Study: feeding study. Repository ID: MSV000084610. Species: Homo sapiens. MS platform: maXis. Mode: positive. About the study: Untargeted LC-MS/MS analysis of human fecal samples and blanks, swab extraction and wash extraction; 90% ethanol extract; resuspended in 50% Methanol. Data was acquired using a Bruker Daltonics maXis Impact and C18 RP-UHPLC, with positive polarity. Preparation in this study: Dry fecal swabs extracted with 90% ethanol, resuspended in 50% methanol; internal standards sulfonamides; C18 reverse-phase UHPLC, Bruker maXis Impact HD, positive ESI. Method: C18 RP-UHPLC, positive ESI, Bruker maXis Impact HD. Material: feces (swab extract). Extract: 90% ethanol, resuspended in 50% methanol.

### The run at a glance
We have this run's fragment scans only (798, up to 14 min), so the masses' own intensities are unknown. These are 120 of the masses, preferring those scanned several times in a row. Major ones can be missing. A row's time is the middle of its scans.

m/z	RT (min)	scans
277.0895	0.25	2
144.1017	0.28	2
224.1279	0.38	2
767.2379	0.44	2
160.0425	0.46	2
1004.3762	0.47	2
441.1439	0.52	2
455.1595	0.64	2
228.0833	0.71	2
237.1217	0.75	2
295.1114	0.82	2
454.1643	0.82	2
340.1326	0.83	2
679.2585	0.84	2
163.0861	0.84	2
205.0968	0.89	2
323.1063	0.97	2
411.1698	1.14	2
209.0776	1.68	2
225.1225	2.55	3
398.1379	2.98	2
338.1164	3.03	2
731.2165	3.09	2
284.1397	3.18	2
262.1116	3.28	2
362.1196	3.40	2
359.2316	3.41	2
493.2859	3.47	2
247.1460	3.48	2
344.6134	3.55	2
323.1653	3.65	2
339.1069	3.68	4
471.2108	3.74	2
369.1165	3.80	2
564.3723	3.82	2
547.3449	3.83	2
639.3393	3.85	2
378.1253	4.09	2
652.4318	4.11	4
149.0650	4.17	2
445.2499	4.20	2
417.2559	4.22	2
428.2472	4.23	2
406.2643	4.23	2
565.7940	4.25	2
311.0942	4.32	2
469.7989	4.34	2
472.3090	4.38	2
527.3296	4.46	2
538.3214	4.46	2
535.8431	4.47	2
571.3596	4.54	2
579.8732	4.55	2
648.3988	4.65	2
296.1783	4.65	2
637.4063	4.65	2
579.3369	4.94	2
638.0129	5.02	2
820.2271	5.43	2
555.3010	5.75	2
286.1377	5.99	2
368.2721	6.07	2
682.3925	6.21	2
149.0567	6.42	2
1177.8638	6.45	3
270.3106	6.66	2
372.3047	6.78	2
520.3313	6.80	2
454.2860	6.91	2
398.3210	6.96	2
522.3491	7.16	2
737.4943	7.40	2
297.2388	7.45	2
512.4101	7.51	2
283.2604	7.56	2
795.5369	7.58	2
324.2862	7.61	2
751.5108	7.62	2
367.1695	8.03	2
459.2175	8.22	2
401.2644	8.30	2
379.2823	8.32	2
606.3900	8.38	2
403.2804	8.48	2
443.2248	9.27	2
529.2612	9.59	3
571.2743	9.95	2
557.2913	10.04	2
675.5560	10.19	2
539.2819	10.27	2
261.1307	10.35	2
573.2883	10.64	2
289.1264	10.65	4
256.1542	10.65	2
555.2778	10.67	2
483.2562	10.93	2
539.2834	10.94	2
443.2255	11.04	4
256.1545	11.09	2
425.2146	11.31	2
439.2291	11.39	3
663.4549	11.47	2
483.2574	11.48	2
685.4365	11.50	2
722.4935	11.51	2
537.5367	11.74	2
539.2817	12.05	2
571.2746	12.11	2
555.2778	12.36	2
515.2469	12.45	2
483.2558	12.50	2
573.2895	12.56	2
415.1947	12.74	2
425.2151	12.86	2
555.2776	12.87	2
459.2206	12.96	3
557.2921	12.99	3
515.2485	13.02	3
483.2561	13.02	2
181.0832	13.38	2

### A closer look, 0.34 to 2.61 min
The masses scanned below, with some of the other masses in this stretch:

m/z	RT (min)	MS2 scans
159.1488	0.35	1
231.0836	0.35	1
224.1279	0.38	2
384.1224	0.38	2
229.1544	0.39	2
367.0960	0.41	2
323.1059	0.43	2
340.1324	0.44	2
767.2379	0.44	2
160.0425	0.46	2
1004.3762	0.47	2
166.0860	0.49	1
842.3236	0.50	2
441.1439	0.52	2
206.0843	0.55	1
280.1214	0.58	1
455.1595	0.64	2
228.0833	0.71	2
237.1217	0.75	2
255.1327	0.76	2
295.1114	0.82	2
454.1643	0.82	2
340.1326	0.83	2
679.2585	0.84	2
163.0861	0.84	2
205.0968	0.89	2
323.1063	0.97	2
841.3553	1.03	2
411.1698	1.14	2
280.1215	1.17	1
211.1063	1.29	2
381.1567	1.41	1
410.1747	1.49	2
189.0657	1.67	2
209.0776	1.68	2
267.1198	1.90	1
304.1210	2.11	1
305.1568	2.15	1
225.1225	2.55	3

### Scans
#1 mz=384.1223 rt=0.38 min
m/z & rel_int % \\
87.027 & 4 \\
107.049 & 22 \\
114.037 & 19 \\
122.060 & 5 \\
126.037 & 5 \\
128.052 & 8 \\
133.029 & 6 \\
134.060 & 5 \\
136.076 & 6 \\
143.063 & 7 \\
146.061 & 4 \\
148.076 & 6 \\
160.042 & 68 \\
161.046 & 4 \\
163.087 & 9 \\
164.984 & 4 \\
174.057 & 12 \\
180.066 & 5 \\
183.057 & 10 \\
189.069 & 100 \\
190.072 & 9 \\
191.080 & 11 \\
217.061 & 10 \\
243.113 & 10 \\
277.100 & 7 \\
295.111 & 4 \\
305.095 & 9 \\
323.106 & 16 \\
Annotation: Tentatively amoxicilloic acid, CC1(C)SC(C(NC(=O)C(N)c2ccc(O)cc2)C(=O)O)NC1C(=O)O or a related isomer (C16H21N3O6S, [M+H]+). Confidence 0.59.
Assigned peaks:
- m/z 87.027 C4H7S+
- m/z 107.049 C7H7O+
- m/z 114.037 C5H8NS+
- m/z 122.060 C7H8NO+
- m/z 126.037 C6H8NS+
- m/z 128.052 C6H10NS+
- m/z 133.029 C8H5O2+
- m/z 134.060 C8H8NO+
- m/z 136.076 C8H10NO+
- m/z 143.063 C6H11N2S+
- m/z 146.061 C9H8NO+
- m/z 148.076 C9H10NO+
- m/z 160.042 C6H10NO2S+
- m/z 163.087 C9H11N2O+
- m/z 164.984 C4H5O5S+
- m/z 174.057 C7H12NO2S+
- m/z 180.066 C9H10NO3+
- m/z 183.057 C8H11N2OS+
- m/z 191.080 C10H11N2O2+ (C6H11NO4S lost)
- m/z 217.061 C11H9N2O3+ (C5H13NO3S lost)
- m/z 243.113 C14H15N2O2+ (C2H7NO4S lost)
- m/z 277.100 C14H17N2O2S+ (C2H5NO4 lost)
- m/z 305.095 C15H17N2O3S+ (CH5NO3 lost)
- m/z 323.106 C15H19N2O4S+ (CH3NO2 lost)

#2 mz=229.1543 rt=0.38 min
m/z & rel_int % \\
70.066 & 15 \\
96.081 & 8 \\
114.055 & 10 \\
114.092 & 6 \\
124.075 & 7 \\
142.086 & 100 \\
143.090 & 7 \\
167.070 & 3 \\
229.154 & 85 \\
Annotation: Tentatively Tmap, CC(C(=O)N1CCCC1C(=O)[O-])[N+](C)(C)C (C11H21N2O3, [M]+). Confidence 0.68.
Chance of each structure:
- Tmap, CC(C(=O)N1CCCC1C(=O)[O-])[N+](C)(C)C as [M]+, p=68%
- C[N+](C)(C)CCC(=O)N1CCCC1C(=O)O as [M]+ (in silico), p=3%
- none of these, p=29%
Assigned peaks:
- m/z 70.066 C4H8N+ (C7H13NO3 lost)
- m/z 96.081 C6H10N+ (C5H11NO3 lost)
- m/z 114.055 C5H8NO2+ (C6H13NO lost)
- m/z 114.092 C6H12NO+ (C5H9NO2 lost)
- m/z 124.075 C7H10NO+ (C4H11NO2 lost)
- m/z 142.086 C7H12NO2+ (C4H9NO lost)
- m/z 229.154 C11H21N2O3+ (precursor)

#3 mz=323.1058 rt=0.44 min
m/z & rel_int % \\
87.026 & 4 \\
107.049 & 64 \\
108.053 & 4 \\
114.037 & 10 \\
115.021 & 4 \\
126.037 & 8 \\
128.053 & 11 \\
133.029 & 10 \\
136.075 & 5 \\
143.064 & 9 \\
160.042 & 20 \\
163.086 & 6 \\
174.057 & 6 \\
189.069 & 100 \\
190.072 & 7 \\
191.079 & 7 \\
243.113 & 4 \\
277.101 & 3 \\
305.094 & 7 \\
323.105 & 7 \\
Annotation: Ion C15H19N2O4S+, likely [M+H]+ of C15H18N2O4S; structure open. This scan alone may not settle the call. Confidence 0.89.
Assigned peaks:
- m/z 107.049 C7H7O+
- m/z 114.037 C5H8NS+
- m/z 126.037 C6H8NS+ (C9H11NO4 lost)
- m/z 128.053 C6H10NS+ (C9H9NO4 lost)
- m/z 133.029 C8H5O2+ (C7H14N2O2S lost)
- m/z 136.075 C8H10NO+ (C7H9NO3S lost)
- m/z 143.064 C6H11N2S+ (C9H8O4 lost)
- m/z 160.042 C6H10NO2S+ (C9H9NO2 lost)
- m/z 163.086 C9H11N2O+ (C6H8O3S lost)
- m/z 189.069 C7H13N2O2S+ (C8H6O2 lost)
- m/z 191.079 C10H11N2O2+ (C5H8O2S lost)
- m/z 243.113 C14H15N2O2+ (CH4O2S lost)
- m/z 305.094 C15H17N2O3S+ (H2O lost)
- m/z 323.105 C15H19N2O4S+ (precursor)

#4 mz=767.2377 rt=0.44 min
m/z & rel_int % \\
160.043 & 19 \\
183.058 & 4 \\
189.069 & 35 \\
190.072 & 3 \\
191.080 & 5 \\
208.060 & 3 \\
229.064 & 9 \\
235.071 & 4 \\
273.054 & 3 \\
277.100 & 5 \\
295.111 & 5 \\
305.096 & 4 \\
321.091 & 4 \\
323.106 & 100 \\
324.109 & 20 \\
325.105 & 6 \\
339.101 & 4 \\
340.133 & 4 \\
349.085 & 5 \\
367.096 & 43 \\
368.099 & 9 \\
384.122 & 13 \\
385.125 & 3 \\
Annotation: Comes out with scan 1, and together they fit one molecule, C16H21N3O6S, as [M+H]+ there and [2M+H]+ here. That would make the ion C32H43N6O12S2+.
Assigned peaks:
- m/z 160.043 C6H10NO2S+
- m/z 191.080 C10H11N2O2+

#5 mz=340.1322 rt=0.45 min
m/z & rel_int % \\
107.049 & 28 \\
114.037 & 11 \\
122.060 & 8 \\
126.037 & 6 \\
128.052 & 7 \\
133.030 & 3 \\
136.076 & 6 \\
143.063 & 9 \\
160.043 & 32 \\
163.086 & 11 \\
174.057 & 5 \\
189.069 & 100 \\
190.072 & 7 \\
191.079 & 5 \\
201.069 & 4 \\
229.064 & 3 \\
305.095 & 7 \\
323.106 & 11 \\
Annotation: Tentatively CC1(C)SC(CNC(=O)C(N)c2ccc(O)cc2)NC1C(=O)O (C15H21N3O4S, [M+H]+). Confidence 0.63. Likely class: Carboxylic acids and derivatives.
Chance of each structure for C15H21N3O4S [M+H]+:
- CC1(C)SC(CNC(=O)C(N)c2ccc(O)cc2)NC1C(=O)O, p=63%
- none of these, p=37%
Assigned peaks:
- m/z 107.049 C7H7O+
- m/z 114.037 C5H8NS+
- m/z 122.060 C7H8NO+
- m/z 126.037 C6H8NS+
- m/z 128.052 C6H10NS+
- m/z 136.076 C8H10NO+
- m/z 143.063 C6H11N2S+ (C9H11NO4 lost)
- m/z 160.043 C6H10NO2S+ (C9H12N2O2 lost)
- m/z 163.086 C9H11N2O+ (C6H11NO3S lost)
- m/z 174.057 C7H12NO2S+ (C8H10N2O2 lost)
- m/z 189.069 C7H13N2O2S+ (C8H9NO2 lost)
- m/z 201.069 C8H13N2O2S+ (C7H9NO2 lost)
- m/z 305.095 C15H17N2O3S+ (H2O + NH3 lost)
- m/z 323.106 C15H19N2O4S+ (NH3 lost)

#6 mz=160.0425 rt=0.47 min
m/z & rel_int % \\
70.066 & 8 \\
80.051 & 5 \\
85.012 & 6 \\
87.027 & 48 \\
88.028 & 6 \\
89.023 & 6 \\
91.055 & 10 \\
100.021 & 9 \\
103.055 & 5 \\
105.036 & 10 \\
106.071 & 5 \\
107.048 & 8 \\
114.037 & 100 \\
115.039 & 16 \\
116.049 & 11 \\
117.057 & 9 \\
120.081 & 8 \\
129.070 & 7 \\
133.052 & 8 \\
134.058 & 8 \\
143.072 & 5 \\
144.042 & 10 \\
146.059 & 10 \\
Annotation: Ion C6H10NO2S+, likely [M+H]+ of C6H9NO2S; structure open. Confidence 0.72.
Chance of each structure for C6H9NO2S [M+H]+:
- 5,5-dimethyl-4H-1,3-thiazole-4-carboxylic acid, CC1(C)SC=NC1C(=O)O, p=13%
- none of these, p=87%
Assigned peaks:
- m/z 70.066 C4H8N+ (C2H2O2S lost)
- m/z 80.051 C5H6N+ (CH4O2S lost)
- m/z 85.012 C4H5S+ (C2H5NO2 lost)
- m/z 87.027 C4H7S+ (C2H3NO2 lost)
- m/z 100.021 C4H6NS+ (C2H4O2 lost)
- m/z 105.036 C4H9OS+ (C2HNO lost)
- m/z 114.037 C5H8NS+ (CH2O2 lost)

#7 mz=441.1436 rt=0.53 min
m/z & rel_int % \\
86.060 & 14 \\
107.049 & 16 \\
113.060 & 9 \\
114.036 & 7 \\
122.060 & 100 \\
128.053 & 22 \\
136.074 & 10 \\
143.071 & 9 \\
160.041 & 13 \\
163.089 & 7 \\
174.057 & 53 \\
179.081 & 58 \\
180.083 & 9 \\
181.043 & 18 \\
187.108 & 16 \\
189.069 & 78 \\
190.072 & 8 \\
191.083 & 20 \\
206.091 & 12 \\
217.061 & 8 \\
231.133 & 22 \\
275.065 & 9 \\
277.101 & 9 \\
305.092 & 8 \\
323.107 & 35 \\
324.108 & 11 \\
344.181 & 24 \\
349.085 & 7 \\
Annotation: Ion C18H25N4O7S+, likely [M+H]+ of C18H24N4O7S; structure open. Confidence 0.87. Likely class: Carboxylic acids and derivatives.
Assigned peaks:
- m/z 86.060 C4H8NO+
- m/z 107.049 C7H7O+
- m/z 113.060 C6H9O2+
- m/z 114.036 C5H8NS+
- m/z 122.060 C7H8NO+
- m/z 128.053 C6H10NS+
- m/z 143.071 C7H11O3+
- m/z 163.089 C6H15N2OS+
- m/z 174.057 C7H12NO2S+
- m/z 179.081 C9H11N2O2+
- m/z 181.043 C8H9N2OS+
- m/z 187.108 C8H15N2O3+
- m/z 206.091 C10H12N3O2+
- m/z 231.133 C10H19N2O4+
- m/z 323.107 C15H19N2O4S+ (C3H6N2O3 lost)

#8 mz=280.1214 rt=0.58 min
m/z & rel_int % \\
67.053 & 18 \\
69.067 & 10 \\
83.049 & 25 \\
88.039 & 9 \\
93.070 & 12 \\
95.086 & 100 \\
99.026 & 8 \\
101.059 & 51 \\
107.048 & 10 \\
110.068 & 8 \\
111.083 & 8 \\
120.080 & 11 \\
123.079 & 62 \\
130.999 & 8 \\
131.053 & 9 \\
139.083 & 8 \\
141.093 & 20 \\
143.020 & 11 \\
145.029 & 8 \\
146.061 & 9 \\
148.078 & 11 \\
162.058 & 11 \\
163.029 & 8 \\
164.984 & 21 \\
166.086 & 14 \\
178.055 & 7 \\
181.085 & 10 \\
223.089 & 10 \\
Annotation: Ion C11H22NO5S+, likely [M+H]+ of C11H21NO5S; structure open. This scan alone may not settle the call. Confidence 0.86.
Assigned peaks:
- m/z 67.053 C5H7+
- m/z 83.049 C5H7O+ (C6H15NO4S lost)
- m/z 88.039 C3H6NO2+ (C8H16O3S lost)
- m/z 93.070 C7H9+
- m/z 95.086 C7H11+ (C4H11NO5S lost)
- m/z 99.026 C5H7S+ (C6H15NO5 lost)
- m/z 101.059 C5H9O2+ (C6H13NO3S lost)
- m/z 107.048 C7H7O+
- m/z 120.080 C8H10N+
- m/z 123.079 C8H11O+
- m/z 131.053 C6H11OS+ (C5H11NO4 lost)
- m/z 141.093 C8H13O2+ (C3H9NO3S lost)
- m/z 145.029 C9H5O2+
- m/z 146.061 C9H8NO+
- m/z 148.078 C6H14NOS+ (C5H8O4 lost)
- m/z 162.058 C6H12NO2S+ (C5H10O3 lost)
- m/z 164.984 C4H5O5S+ (C7H17N lost)
- m/z 166.086 C9H12NO2+
- m/z 178.055 C6H12NO3S+ (C5H10O2 lost)
- m/z 181.085 C10H13O3+

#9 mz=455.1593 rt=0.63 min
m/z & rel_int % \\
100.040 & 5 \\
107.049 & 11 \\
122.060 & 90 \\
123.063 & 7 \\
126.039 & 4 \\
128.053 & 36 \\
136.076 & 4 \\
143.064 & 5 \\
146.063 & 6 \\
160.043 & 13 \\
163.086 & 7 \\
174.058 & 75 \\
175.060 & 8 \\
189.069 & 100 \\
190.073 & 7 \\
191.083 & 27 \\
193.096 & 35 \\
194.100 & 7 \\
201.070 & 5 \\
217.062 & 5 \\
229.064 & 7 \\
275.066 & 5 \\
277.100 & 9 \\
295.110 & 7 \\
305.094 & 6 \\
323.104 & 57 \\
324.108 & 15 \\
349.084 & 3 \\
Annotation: Ion C19H27N4O7S+, likely [M+H]+ of C19H26N4O7S; structure open. Confidence 0.82. Likely class: Carboxylic acids and derivatives.
Chance of each structure for C19H26N4O7S [M+H]+:
- CC(N)C(=O)NC(C(=O)NC(C(=O)O)C1NC(C(=O)O)C(C)(C)S1)c1ccc(O)cc1 (in silico), p=10%
- none of these, p=90%
Assigned peaks:
- m/z 100.040 C4H6NO2+
- m/z 107.049 C7H7O+
- m/z 122.060 C7H8NO+
- m/z 128.053 C6H10NS+
- m/z 136.076 C8H10NO+
- m/z 143.064 C6H11N2S+
- m/z 146.063 C6H12NOS+
- m/z 160.043 C6H10NO2S+
- m/z 163.086 C9H11N2O+
- m/z 174.058 C7H12NO2S+
- m/z 193.096 C10H13N2O2+

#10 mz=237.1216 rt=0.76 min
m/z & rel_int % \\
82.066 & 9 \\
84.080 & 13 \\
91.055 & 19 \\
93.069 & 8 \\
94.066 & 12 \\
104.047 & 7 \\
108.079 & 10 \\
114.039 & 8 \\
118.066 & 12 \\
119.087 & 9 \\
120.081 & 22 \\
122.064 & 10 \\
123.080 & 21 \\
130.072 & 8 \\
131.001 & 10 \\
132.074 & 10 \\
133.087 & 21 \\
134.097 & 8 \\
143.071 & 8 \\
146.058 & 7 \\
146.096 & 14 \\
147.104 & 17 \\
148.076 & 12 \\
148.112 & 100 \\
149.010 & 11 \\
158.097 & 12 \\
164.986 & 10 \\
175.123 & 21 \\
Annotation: Ion formula C12H17N2O3+; adduct and structure open. This scan alone may not settle the call. Confidence 0.97.
Assigned peaks:
- m/z 82.066 C5H8N+ (C7H9NO3 lost)
- m/z 84.080 C5H10N+ (C7H7NO3 lost)
- m/z 91.055 C7H7+ (C5H10N2O3 lost)
- m/z 93.069 C7H9+ (C5H8N2O3 lost)
- m/z 94.066 C6H8N+ (C6H9NO3 lost)
- m/z 108.079 C7H10N+ (C5H7NO3 lost)
- m/z 118.066 C8H8N+ (C4H9NO3 lost)
- m/z 119.087 C9H11+ (C3H6N2O3 lost)
- m/z 120.081 C8H10N+ (C4H7NO3 lost)
- m/z 123.080 C8H11O+ (C4H6N2O2 lost)
- m/z 134.097 C9H12N+ (C3H5NO3 lost)
- m/z 143.071 C7H11O3+ (C5H6N2 lost)
- m/z 146.096 C10H12N+ (C2H5NO3 lost)
- m/z 148.076 C9H10NO+ (C3H7NO2 lost)
- m/z 148.112 C10H14N+ (C2H3NO3 lost)
- m/z 158.097 C11H12N+ (CH5NO3 lost)
- m/z 175.123 C11H15N2+ (CH2O3 lost)

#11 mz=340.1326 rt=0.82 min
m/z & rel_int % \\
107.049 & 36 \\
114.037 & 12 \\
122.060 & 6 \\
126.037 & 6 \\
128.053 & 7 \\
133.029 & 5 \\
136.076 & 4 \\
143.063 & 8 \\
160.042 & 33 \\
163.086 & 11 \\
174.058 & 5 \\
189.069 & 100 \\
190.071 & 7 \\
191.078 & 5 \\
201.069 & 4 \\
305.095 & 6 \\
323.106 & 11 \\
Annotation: Tentatively CC1(C)SC(CNC(=O)C(N)c2ccc(O)cc2)NC1C(=O)O (C15H21N3O4S, [M+H]+). Confidence 0.63.
Chance of each structure for C15H21N3O4S [M+H]+:
- CC1(C)SC(CNC(=O)C(N)c2ccc(O)cc2)NC1C(=O)O, p=63%
- none of these, p=37%
Assigned peaks:
- m/z 107.049 C7H7O+
- m/z 114.037 C5H8NS+
- m/z 122.060 C7H8NO+
- m/z 126.037 C6H8NS+
- m/z 128.053 C6H10NS+
- m/z 133.029 C8H5O2+
- m/z 136.076 C8H10NO+
- m/z 143.063 C6H11N2S+ (C9H11NO4 lost)
- m/z 160.042 C6H10NO2S+ (C9H12N2O2 lost)
- m/z 163.086 C9H11N2O+ (C6H11NO3S lost)
- m/z 174.058 C7H12NO2S+ (C8H10N2O2 lost)
- m/z 189.069 C7H13N2O2S+ (C8H9NO2 lost)
- m/z 201.069 C8H13N2O2S+ (C7H9NO2 lost)
- m/z 305.095 C15H17N2O3S+ (H2O + NH3 lost)
- m/z 323.106 C15H19N2O4S+ (NH3 lost)

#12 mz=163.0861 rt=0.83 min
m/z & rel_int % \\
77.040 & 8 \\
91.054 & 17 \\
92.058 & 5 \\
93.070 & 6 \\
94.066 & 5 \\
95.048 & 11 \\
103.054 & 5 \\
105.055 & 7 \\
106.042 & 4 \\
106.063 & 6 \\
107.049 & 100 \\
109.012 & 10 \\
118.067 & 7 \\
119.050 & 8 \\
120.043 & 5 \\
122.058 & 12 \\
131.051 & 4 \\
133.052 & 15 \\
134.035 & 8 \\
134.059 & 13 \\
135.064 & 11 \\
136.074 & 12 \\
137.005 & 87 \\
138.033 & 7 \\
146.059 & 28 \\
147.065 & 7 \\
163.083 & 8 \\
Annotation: Tentative composition C9H11N2O+. This ion alone may not settle the call. Confidence 0.65.
Assigned peaks:
- m/z 77.040 C6H5+ (C3H6N2O lost)
- m/z 91.054 C7H7+ (C2H4N2O lost)
- m/z 93.070 C7H9+ (C2H2N2O lost)
- m/z 94.066 C6H8N+ (C3H3NO lost)
- m/z 95.048 C6H7O+ (C3H4N2 lost)
- m/z 103.054 C8H7+ (CH4N2O lost)
- m/z 106.063 C7H8N+ (C2H3NO lost)
- m/z 107.049 C7H7O+ (C2H4N2 lost)
- m/z 119.050 C8H7O+ (CH4N2 lost)
- m/z 120.043 C7H6NO+ (C2H5N lost)
- m/z 122.058 C7H8NO+ (C2H3N lost)
- m/z 134.059 C8H8NO+ (CH3N lost)
- m/z 136.074 C8H10NO+ (HCN lost)
- m/z 146.059 C9H8NO+ (NH3 lost)

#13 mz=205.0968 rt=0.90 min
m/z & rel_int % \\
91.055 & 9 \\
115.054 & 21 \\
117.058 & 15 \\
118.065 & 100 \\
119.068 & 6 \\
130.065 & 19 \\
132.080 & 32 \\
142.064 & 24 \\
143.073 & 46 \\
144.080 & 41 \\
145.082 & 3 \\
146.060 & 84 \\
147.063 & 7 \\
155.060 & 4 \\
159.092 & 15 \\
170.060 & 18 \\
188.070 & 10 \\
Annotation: Likely Tryptophan, NC(Cc1c[nH]c2ccccc12)C(=O)O (C11H12N2O2, [M+H]+). Confidence 0.72. Likely class: Indoles and derivatives.
Chance of each structure for C11H12N2O2 [M+H]+:
- Tryptophan, NC(Cc1c[nH]c2ccccc12)C(=O)O, p=72%
- none of these, p=28%
Assigned peaks:
- m/z 91.055 C7H7+ (C4H6N2O2 lost)
- m/z 115.054 C9H7+ (C2H6N2O2 lost)
- m/z 118.065 C8H8N+ (*c1c[nH]c2ccccc12)
- m/z 130.065 C9H8N+ indolylmethyl (quinolinium)
- m/z 132.080 C9H10N+ (*Cc1c[nH]c2ccccc12)
- m/z 142.064 C10H8N+ (CH5NO2 lost)
- m/z 144.080 C10H10N+ (CH3NO2 lost)
- m/z 146.060 C9H8NO+ (C2H5NO lost)
- m/z 159.092 C10H11N2+ tryptophan immonium
- m/z 170.060 C11H8NO+ (H2O + NH3 lost)
- m/z 188.070 C11H10NO2+ (NH3 lost)

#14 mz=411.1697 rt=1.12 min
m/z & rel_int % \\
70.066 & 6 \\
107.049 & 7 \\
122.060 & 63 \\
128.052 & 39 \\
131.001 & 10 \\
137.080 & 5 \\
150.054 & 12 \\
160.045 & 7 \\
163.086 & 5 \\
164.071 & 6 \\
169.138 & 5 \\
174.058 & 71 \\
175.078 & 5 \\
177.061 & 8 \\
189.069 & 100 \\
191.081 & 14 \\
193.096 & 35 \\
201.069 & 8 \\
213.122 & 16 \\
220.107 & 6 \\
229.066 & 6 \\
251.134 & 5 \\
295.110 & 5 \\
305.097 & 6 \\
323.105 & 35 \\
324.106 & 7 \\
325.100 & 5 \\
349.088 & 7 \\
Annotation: Tentative composition C18H27N4O5S+. Confidence 0.58.
Chance of each structure for C18H26N4O5S [M+H]+:
- CC(N)C(=O)NC(C(=O)NCC1NC(C(=O)O)C(C)(C)S1)c1ccc(O)cc1 (in silico), p=11%
- none of these, p=89%
Assigned peaks:
- m/z 70.066 C4H8N+
- m/z 107.049 C7H7O+
- m/z 122.060 C7H8NO+
- m/z 128.052 C6H10NS+
- m/z 137.080 C5H13O4+
- m/z 150.054 C8H8NO2+
- m/z 163.086 C9H11N2O+
- m/z 164.071 C9H10NO2+
- m/z 174.058 C7H12NO2S+
- m/z 175.078 C8H15O2S+
- m/z 177.061 C4H9N4O4+
- m/z 191.081 C10H11N2O2+
- m/z 193.096 C10H13N2O2+
- m/z 213.122 C10H17N2O3+ (C8H10N2O2S lost)
- m/z 220.107 C11H14N3O2+ (C7H13NO3S lost)
- m/z 305.097 C15H17N2O3S+ (C3H10N2O2 lost)
- m/z 323.105 C15H19N2O4S+ (C3H8N2O lost)

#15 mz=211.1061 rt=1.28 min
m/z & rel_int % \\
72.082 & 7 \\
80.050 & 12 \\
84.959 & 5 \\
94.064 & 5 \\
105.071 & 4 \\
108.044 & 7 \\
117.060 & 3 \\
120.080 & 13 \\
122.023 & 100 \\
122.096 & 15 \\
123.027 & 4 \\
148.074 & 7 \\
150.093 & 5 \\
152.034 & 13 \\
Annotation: Ion C10H15N2O3+, likely [M+H]+ of C10H14N2O3; structure open. Confidence 0.76.
Assigned peaks:
- m/z 72.082 C4H10N+ (C6H5NO3 lost)
- m/z 80.050 C5H6N+ (C5H9NO3 lost)
- m/z 94.064 C6H8N+ (C4H7NO3 lost)
- m/z 105.071 C8H9+ (C2H6N2O3 lost)
- m/z 108.044 C6H6NO+ (C4H9NO2 lost)
- m/z 120.080 C8H10N+ (C2H5NO3 lost)
- m/z 122.023 C6H4NO2+ (C4H11NO lost)
- m/z 122.096 C8H12N+ (C2H3NO3 lost)
- m/z 150.093 C9H12NO+ (CH3NO2 lost)
- m/z 152.034 C7H6NO3+ (C3H9N lost)

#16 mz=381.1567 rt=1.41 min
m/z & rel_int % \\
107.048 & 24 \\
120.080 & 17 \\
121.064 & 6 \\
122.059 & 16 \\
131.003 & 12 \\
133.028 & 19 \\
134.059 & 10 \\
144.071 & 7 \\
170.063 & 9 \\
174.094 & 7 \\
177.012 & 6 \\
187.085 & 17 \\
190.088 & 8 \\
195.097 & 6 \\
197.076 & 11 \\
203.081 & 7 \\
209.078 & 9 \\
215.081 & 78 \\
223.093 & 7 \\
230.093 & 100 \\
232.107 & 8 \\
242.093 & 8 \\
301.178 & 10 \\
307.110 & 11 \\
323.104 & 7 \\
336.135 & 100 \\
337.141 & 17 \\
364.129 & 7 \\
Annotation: Tentative composition C20H21N4O4+. Confidence 0.59.
Chance of each structure for C20H20N4O4 [M+H]+:
- NC(C(=O)NCCc1cnc(-c2ccc(O)cc2)c(=O)[nH]1)c1ccc(O)cc1, p=23%
- none of these, p=77%
Assigned peaks:
- m/z 107.048 C7H7O+
- m/z 120.080 C8H10N+
- m/z 121.064 C8H9O+
- m/z 122.059 C7H8NO+
- m/z 133.028 C8H5O2+
- m/z 187.085 C11H11N2O+ (C9H10N2O3 lost)
- m/z 190.088 C11H12NO2+ (C9H9N3O2 lost)
- m/z 203.081 C11H11N2O2+ (C9H10N2O2 lost)
- m/z 215.081 C12H11N2O2+ (C8H10N2O2 lost)
- m/z 230.093 C12H12N3O2+ (C8H9NO2 lost)
- m/z 232.107 C12H14N3O2+ (C8H7NO2 lost)
- m/z 307.110 C18H15N2O3+ (C2H6N2O lost)
- m/z 323.104 C18H15N2O4+ (C2H6N2 lost)
- m/z 336.135 C19H18N3O3+ (CH3NO lost)
- m/z 364.129 C20H18N3O4+ (NH3 lost)

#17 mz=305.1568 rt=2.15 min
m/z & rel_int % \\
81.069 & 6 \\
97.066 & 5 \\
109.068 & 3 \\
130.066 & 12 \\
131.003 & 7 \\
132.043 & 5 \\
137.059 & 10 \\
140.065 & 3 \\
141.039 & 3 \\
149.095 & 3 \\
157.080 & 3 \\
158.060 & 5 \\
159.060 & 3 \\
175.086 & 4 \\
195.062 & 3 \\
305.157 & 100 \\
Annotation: Ion formula C12H26NaO7+; adduct and structure open. This ion alone may not settle the call.

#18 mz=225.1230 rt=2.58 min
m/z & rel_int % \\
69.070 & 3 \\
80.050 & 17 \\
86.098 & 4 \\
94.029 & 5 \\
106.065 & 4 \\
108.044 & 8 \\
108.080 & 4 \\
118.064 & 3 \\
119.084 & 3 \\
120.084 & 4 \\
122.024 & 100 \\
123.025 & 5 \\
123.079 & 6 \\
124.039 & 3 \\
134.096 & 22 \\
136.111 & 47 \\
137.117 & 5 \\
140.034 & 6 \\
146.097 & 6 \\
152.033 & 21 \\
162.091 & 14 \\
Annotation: Ion C11H17N2O3+, likely [M+H]+ of C11H16N2O3; structure open. Confidence 0.80.
Chance of each structure for C11H16N2O3 [M+H]+:
- NCCCCCn1c(C=O)ccc1C(=O)O (in silico), p=17%
- none of these, p=83%
Assigned peaks:
- m/z 80.050 C5H6N+ (C6H11NO3 lost)
- m/z 86.098 C5H12N+ (C6H5NO3 lost)
- m/z 94.029 C5H4NO+ (C6H13NO2 lost)
- m/z 106.065 C7H8N+ (C4H9NO3 lost)
- m/z 108.044 C6H6NO+ (C5H11NO2 lost)
- m/z 108.080 C7H10N+ (C4H7NO3 lost)
- m/z 122.024 C6H4NO2+ (C5H13NO lost)
- m/z 123.079 C8H11O+ (C3H6N2O2 lost)
- m/z 134.096 C9H12N+ (C2H5NO3 lost)
- m/z 136.111 C9H14N+ (C2H3NO3 lost)
- m/z 140.034 C6H6NO3+ (C5H11N lost)
- m/z 146.097 C10H12N+ (CH5NO3 lost)
- m/z 152.033 C7H6NO3+ (C4H11N lost)
- m/z 162.091 C10H12NO+ (CH5NO2 lost)

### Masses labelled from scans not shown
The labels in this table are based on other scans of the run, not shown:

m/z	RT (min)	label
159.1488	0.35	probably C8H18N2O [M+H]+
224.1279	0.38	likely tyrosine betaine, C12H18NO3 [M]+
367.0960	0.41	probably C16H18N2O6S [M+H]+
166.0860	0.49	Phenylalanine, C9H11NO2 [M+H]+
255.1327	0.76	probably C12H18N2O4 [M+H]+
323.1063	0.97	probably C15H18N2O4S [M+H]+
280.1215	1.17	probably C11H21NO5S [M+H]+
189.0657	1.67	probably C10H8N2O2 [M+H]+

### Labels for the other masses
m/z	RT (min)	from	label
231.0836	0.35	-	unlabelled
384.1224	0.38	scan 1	tentatively amoxicilloic acid or an isomer, C16H21N3O6S [M+H]+
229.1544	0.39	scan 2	tentatively Tmap, C11H21N2O3 [M]+
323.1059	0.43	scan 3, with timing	probably [M+H-NH3]+ of the molecule that gives 340.1324 (tentatively CC1(C)SC(CNC(=O)C(N)c2ccc(O)cc2)NC1C(=O)O)
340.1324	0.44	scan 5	tentatively CC1(C)SC(CNC(=O)C(N)c2ccc(O)cc2)NC1C(=O)O, C15H21N3O4S [M+H]+
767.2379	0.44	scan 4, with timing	probably [2M+H]+ of the molecule that gives 384.1224 (tentatively amoxicilloic acid or an isomer)
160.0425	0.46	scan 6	probably C6H9NO2S [M+H]+
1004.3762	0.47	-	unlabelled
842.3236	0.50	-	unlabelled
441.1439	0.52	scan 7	probably C18H24N4O7S [M+H]+
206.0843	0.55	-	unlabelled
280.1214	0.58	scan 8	probably C11H21NO5S [M+H]+
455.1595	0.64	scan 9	probably C19H26N4O7S [M+H]+
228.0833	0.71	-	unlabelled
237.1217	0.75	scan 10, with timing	probably [M+H-H2O]+ of the molecule that gives 255.1327 (C12H18N2O4)
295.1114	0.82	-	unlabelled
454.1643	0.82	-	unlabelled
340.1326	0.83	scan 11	tentatively CC1(C)SC(CNC(=O)C(N)c2ccc(O)cc2)NC1C(=O)O, C15H21N3O4S [M+H]+
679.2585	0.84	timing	probably [2M+H]+ of the molecule that gives 340.1326 (tentatively CC1(C)SC(CNC(=O)C(N)c2ccc(O)cc2)NC1C(=O)O)
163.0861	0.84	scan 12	tentatively C9H11N2O+
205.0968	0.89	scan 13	likely Tryptophan, C11H12N2O2 [M+H]+
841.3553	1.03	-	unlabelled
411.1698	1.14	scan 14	tentatively C18H27N4O5S+
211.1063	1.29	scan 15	probably C10H14N2O3 [M+H]+
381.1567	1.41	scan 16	tentatively C20H21N4O4+
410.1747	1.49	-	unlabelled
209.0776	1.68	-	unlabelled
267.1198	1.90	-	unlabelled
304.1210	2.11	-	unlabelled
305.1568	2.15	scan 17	probably C12H26NaO7+
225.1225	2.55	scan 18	probably C11H16N2O3 [M+H]+

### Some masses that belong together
- At 0.38 min, 2 masses probably come from one molecule, tentatively amoxicilloic acid or an isomer (C16H21N3O6S): 384.1224 [M+H]+ and 767.2379 [2M+H]+.
- At 0.44 min, 2 masses probably come from one molecule, tentatively CC1(C)SC(CNC(=O)C(N)c2ccc(O)cc2)NC1C(=O)O (C15H21N3O4S): 340.1324 [M+H]+ and 323.1059 [M+H-NH3]+.
- At 0.76 min, 2 masses probably come from one molecule, C12H18N2O4: 255.1327 [M+H]+ and 237.1217 [M+H-H2O]+.
- At 0.83 min, 2 masses probably come from one molecule, tentatively CC1(C)SC(CNC(=O)C(N)c2ccc(O)cc2)NC1C(=O)O (C15H21N3O4S): 340.1326 [M+H]+ and 679.2585 [2M+H]+.